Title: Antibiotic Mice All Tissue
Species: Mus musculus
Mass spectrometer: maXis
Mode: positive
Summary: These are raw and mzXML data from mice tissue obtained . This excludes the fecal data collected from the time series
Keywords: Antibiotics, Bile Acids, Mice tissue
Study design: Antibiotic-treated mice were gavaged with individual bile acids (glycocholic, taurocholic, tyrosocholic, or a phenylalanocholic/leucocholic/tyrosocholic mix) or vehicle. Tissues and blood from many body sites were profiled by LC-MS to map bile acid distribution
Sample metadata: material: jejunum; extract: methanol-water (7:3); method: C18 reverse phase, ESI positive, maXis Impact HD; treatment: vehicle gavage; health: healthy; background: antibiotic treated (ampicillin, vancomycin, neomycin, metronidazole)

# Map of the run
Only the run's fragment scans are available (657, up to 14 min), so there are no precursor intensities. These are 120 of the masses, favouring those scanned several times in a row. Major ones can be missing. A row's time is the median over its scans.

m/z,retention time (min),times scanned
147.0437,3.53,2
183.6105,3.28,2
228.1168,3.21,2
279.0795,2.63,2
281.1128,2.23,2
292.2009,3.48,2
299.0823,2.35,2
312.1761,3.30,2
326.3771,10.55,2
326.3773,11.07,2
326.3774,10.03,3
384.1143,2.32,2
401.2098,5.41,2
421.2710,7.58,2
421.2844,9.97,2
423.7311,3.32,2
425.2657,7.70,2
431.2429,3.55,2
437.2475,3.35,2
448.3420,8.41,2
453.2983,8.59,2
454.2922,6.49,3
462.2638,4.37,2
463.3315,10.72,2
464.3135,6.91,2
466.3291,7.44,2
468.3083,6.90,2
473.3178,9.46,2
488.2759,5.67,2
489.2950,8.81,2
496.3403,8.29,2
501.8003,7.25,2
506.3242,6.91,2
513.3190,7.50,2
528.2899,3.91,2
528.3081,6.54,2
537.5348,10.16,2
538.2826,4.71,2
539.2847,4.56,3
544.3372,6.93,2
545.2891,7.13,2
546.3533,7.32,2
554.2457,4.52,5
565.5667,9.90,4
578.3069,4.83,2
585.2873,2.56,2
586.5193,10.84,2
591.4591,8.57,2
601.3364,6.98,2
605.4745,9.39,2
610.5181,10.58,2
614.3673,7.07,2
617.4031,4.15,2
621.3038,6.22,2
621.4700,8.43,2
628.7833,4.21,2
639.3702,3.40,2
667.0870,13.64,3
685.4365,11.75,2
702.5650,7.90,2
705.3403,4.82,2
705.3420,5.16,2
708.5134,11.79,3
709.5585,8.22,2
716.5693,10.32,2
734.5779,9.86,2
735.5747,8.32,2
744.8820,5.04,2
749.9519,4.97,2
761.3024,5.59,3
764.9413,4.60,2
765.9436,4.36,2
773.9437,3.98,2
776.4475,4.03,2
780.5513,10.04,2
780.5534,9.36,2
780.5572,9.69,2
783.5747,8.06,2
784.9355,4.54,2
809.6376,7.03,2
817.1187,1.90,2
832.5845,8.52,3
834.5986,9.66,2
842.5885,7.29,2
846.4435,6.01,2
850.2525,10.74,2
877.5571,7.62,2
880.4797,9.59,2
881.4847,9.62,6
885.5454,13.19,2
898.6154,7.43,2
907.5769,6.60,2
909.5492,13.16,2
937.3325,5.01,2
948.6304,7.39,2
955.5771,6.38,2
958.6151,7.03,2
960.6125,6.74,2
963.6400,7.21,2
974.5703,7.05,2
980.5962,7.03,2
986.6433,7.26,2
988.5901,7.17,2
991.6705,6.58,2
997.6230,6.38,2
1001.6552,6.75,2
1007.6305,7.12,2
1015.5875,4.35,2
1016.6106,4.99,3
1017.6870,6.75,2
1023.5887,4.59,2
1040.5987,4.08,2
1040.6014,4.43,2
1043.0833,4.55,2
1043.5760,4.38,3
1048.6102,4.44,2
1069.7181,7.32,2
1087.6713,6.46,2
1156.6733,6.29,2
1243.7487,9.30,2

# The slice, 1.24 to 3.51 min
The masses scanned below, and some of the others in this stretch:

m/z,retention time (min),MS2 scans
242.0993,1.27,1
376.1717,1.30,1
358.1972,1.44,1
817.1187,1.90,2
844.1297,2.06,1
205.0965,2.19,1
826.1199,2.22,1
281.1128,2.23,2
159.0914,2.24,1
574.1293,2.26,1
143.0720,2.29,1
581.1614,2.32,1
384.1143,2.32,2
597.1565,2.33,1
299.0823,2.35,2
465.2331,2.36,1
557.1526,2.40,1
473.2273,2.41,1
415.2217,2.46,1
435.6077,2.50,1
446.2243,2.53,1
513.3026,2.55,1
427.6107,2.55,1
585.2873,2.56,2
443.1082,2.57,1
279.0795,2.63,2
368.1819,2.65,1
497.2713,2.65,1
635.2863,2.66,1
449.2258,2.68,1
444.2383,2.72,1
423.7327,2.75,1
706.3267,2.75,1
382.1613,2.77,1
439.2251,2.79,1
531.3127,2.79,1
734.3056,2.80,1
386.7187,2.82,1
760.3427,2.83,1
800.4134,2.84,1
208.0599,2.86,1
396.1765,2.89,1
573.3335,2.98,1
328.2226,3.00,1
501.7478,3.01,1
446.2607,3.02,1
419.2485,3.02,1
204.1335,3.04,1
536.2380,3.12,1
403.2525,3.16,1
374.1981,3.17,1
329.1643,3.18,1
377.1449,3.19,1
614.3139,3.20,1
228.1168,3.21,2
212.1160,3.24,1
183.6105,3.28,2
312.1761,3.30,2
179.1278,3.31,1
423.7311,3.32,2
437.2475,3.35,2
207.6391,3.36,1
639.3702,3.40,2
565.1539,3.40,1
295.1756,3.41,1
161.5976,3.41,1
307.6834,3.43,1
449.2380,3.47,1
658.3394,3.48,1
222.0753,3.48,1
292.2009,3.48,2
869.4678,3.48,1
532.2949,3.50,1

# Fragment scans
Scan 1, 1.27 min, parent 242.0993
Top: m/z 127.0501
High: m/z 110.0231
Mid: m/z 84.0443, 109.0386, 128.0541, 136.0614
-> Fragments with one fitting formula: 109.0386 C5H5N2O+, 84.0443 C4H6NO+.

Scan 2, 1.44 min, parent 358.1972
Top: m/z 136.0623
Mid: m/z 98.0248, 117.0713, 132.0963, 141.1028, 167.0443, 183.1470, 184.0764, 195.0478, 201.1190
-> Fragments with one fitting formula: 141.1028 C7H13N2O+.

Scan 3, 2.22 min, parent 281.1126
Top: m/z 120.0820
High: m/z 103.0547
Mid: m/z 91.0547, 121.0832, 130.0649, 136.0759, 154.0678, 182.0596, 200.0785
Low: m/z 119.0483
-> Composition C13H17N2O5+; not identified further. This scan alone may not settle the call.

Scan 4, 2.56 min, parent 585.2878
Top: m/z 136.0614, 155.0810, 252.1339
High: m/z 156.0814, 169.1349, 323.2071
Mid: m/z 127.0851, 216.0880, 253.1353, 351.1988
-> Ion formula probably C25H41N6O10+. This scan alone may not settle the call.
Ranked candidates for C25H40N6O10 [M+H]+:
- CC(C)C(NC(=O)C1CCCN1C(=O)C1CCCN1C(=O)CN)C(=O)NC(CO)C(=O)NC(CCC(=O)O)C(=O)O (in silico), p=12%
- none of these, p=88%

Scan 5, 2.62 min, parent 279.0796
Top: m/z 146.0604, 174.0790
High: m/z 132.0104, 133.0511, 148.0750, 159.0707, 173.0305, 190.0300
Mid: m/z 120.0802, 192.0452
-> [M+H]+ of C13H14N2O3S, probably O=C(O)C1CSC(Cc2c[nH]c3ccc(O)cc23)N1. Likely class: Carboxylic acids and derivatives.
Ranked candidates for C13H14N2O3S [M+H]+:
- O=C(O)C1CSC(Cc2c[nH]c3ccc(O)cc23)N1, p=72%
- none of these, p=28%

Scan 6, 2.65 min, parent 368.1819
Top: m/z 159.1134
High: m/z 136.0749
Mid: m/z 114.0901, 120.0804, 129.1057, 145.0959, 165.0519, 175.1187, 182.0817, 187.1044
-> Ion formula probably C17H26N3O6+.
Ranked candidates for C17H25N3O6 [M+H]+:
- Ser-Val-Tyr, CC(C)C(NC(=O)C(N)CO)C(=O)NC(Cc1ccc(O)cc1)C(=O)O, p=23%
- Val-Ser-Tyr, CC(C)C(N)C(=O)NC(CO)C(=O)NC(Cc1ccc(O)cc1)C(=O)O, p=3%
- none of these, p=74%

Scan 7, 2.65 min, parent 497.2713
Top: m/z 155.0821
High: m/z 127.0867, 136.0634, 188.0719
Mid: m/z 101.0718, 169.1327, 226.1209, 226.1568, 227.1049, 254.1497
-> Fragments with one fitting formula: 127.0867 C6H11N2O+.

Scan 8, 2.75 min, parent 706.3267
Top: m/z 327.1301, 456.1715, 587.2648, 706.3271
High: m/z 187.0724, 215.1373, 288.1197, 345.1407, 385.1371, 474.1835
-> Not annotated.

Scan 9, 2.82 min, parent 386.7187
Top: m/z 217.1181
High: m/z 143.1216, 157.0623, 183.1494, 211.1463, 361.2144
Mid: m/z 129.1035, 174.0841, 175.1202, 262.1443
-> No annotation.

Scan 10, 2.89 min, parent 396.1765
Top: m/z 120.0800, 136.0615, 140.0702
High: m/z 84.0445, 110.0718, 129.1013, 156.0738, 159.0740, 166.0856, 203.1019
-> Fragments with one fitting formula: 120.0800 C8H10N+, 84.0445 C4H6NO+.

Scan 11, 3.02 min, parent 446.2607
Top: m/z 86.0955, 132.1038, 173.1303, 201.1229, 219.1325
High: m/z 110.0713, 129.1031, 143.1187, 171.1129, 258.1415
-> Ion formula probably C19H36N5O7+.

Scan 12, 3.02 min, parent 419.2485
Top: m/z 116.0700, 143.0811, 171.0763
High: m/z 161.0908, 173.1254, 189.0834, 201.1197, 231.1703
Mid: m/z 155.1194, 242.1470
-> Tentatively CC(C)CC(NC(=O)C(NC(=O)C(NC(=O)C(N)CO)C(C)O)C(C)C)C(=O)O or a related isomer (C18H34N4O7, [M+H]+).
Ranked candidates for C18H34N4O7 [M+H]+:
- CC(C)CC(NC(=O)C(NC(=O)C(NC(=O)C(N)CO)C(C)O)C(C)C)C(=O)O, p=22%
- CCC(C)C(NC(=O)C(NC(=O)C(NC(=O)C(N)CO)C(C)O)C(C)C)C(=O)O (in silico), p=4%
- none of these, p=74%

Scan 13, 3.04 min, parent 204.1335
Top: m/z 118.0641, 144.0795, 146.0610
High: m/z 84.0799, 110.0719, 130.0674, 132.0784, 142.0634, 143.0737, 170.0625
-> Fragments with one fitting formula: 84.0799 C5H10N+.

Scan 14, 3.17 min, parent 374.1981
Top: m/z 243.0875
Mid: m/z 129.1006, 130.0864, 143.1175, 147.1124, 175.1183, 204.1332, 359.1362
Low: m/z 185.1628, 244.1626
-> Fragments with one fitting formula: 147.1124 C6H15N2O2+, 130.0864 C6H12NO2+.

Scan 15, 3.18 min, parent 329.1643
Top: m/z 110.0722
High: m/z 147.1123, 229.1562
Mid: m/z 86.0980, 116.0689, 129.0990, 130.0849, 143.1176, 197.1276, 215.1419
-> Fragments with one fitting formula: 147.1123 C6H15N2O2+.

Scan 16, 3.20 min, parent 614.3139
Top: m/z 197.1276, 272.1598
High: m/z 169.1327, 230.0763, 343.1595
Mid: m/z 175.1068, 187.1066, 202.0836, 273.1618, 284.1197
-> C26H44N7O10+; most likely C26H43N7O10 as [M+H]+. No structure assigned. Likely class: Polypeptides.

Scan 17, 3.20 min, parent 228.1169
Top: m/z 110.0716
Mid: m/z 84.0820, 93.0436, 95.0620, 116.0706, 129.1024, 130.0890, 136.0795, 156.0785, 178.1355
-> C9H15N4O3+; most likely C9H14N4O3 as [M+H]+. No structure assigned. Likely class: Carboxylic acids and derivatives. The selected precursor is its M+1 isotope peak.

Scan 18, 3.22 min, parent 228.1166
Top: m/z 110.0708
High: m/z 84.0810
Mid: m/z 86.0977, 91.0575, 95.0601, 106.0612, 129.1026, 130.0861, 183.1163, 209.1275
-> Ion formula probably C9H15N4O3+. The selected precursor is its M+1 isotope peak.

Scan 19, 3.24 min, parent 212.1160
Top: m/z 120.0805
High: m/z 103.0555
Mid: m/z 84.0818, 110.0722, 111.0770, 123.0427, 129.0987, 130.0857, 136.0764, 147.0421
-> Fragments with one fitting formula: 136.0764 C8H10NO+, 120.0805 C8H10N+.

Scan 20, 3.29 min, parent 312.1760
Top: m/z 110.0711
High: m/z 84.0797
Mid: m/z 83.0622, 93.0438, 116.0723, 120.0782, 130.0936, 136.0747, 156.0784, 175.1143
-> Fragments with one fitting formula: 93.0438 C5H5N2+, 84.0797 C5H10N+.

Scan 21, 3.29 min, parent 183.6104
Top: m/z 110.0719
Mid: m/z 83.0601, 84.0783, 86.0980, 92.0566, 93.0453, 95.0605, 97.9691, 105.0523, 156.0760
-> Unassigned.

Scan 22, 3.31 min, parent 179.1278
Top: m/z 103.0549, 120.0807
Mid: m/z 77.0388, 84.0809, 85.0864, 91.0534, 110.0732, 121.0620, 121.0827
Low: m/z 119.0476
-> Fragments with one fitting formula: 120.0807 C8H10N+, 84.0809 C5H10N+. Formula candidates: C9H15N4+ 0.36.

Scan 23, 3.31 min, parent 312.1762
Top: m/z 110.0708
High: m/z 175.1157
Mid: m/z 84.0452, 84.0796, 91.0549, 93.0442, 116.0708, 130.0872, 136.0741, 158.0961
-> Fragments with one fitting formula: 116.0708 C5H10NO2+, 93.0442 C5H5N2+, 91.0549 C7H7+, 84.0796 C5H10N+, 84.0452 C4H6NO+.

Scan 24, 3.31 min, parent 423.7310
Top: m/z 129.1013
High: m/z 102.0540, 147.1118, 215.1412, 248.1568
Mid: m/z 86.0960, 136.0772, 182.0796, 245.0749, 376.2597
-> Fragments with one fitting formula: 147.1118 C6H15N2O2+, 102.0540 C4H8NO2+, 86.0960 C5H12N+.

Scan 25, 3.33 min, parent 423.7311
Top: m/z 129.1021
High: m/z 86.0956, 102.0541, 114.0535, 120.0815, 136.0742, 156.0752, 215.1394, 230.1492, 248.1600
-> Fragments with one fitting formula: 120.0815 C8H10N+, 102.0541 C4H8NO2+, 86.0956 C5H12N+.

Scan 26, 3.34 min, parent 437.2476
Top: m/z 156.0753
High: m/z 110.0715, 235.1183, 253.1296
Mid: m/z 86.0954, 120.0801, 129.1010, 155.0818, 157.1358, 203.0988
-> Fragments with one fitting formula: 120.0801 C8H10N+, 86.0954 C5H12N+.

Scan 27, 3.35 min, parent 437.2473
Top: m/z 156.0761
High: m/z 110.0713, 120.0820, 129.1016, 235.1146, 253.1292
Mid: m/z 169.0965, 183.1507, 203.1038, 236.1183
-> Fragments with one fitting formula: 156.0761 C6H10N3O2+.

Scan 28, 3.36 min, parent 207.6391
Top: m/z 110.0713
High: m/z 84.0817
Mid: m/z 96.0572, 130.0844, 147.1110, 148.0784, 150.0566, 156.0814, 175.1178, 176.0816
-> Not annotated.

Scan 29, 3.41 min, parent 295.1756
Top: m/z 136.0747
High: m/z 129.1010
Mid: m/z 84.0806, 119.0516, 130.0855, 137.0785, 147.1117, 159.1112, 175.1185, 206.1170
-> Fragments with one fitting formula: 147.1117 C6H15N2O2+, 84.0806 C5H10N+. Formula candidates: C14H23N4O3+ 0.25.

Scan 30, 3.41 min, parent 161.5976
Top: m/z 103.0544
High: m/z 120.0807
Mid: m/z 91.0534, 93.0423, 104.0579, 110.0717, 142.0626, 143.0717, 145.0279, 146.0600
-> No annotation.

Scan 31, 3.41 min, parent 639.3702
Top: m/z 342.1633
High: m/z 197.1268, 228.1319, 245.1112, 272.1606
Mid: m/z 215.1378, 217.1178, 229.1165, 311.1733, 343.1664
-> C30H51N6O9+; most likely C30H50N6O9 as [M+H]+. No structure assigned. Likely class: Polypeptides. This scan alone may not settle the call.

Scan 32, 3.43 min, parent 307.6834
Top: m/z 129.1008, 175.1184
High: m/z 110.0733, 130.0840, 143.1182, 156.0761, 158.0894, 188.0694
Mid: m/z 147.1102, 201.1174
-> Unknown.

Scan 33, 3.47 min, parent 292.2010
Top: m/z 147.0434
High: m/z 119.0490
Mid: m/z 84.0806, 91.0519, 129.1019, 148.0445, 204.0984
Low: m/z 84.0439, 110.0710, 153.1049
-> C16H26N3O2+; most likely C16H25N3O2 as [M+H]+. No structure assigned.
Ranked candidates for C16H25N3O2 [M+H]+:
- p-Coumaroyl spermidine, NCCCNCCCCNC(=O)C=Cc1ccc(O)cc1, p=18%
- NCCCCNCCCNC(=O)C=Cc1ccc(O)cc1 (in silico), p=16%
- none of these, p=66%

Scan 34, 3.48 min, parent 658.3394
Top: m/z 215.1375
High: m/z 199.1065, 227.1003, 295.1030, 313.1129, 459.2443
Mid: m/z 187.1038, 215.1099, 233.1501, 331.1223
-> Not annotated.

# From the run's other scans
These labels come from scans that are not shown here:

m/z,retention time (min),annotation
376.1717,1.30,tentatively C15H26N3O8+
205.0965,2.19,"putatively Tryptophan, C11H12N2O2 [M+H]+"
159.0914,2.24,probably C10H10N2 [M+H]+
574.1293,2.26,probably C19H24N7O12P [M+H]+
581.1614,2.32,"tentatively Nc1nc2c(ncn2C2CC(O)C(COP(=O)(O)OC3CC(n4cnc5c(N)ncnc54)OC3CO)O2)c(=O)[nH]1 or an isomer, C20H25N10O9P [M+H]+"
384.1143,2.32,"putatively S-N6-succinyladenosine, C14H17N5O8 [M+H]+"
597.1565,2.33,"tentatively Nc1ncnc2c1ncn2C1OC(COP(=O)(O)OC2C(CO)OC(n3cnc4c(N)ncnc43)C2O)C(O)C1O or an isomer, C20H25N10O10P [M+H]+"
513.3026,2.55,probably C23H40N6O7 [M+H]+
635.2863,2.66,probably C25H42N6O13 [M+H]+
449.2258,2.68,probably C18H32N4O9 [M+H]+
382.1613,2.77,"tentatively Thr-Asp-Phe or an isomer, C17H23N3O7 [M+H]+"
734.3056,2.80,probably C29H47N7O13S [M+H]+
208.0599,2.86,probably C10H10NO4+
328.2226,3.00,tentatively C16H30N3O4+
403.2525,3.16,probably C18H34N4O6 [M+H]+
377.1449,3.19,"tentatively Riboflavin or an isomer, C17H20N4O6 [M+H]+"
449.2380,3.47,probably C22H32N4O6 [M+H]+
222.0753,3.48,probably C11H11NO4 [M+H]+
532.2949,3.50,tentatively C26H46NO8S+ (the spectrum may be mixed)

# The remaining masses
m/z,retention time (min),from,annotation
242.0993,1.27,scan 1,not assigned
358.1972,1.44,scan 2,not assigned
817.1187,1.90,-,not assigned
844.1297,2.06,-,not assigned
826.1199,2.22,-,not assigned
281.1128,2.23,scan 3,probably C13H17N2O5+
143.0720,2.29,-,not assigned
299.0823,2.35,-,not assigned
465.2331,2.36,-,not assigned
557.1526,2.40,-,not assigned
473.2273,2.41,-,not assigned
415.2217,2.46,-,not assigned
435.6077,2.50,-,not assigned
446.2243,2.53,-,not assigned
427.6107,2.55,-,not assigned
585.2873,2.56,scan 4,tentatively C25H41N6O10+
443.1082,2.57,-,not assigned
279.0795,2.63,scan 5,"likely O=C(O)C1CSC(Cc2c[nH]c3ccc(O)cc23)N1, C13H14N2O3S [M+H]+"
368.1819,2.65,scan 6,tentatively C17H26N3O6+
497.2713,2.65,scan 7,not assigned
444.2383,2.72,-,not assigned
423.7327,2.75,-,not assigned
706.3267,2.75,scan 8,not assigned
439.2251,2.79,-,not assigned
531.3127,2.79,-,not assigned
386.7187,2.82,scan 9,not assigned
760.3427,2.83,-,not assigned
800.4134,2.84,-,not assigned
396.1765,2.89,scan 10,not assigned
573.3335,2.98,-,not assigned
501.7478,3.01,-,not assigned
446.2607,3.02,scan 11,tentatively C19H36N5O7+
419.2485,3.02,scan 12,"tentatively CC(C)CC(NC(=O)C(NC(=O)C(NC(=O)C(N)CO)C(C)O)C(C)C)C(=O)O or an isomer, C18H34N4O7 [M+H]+"
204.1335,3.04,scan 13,not assigned
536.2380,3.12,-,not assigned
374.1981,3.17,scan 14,not assigned
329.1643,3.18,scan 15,not assigned
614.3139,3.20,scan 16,probably C26H43N7O10 [M+H]+
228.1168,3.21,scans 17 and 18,perhaps an isotope peak of C9H15N4O3+
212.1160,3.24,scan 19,not assigned
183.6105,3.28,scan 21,not assigned
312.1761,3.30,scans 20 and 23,not assigned
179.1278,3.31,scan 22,not assigned
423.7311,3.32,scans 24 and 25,not assigned
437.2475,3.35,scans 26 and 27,not assigned
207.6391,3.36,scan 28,not assigned
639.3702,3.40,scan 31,probably C30H50N6O9 [M+H]+
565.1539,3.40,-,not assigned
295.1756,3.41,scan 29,not assigned
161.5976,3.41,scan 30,not assigned
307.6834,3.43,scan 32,not assigned
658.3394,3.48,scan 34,not assigned
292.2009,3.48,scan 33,probably C16H25N3O2 [M+H]+
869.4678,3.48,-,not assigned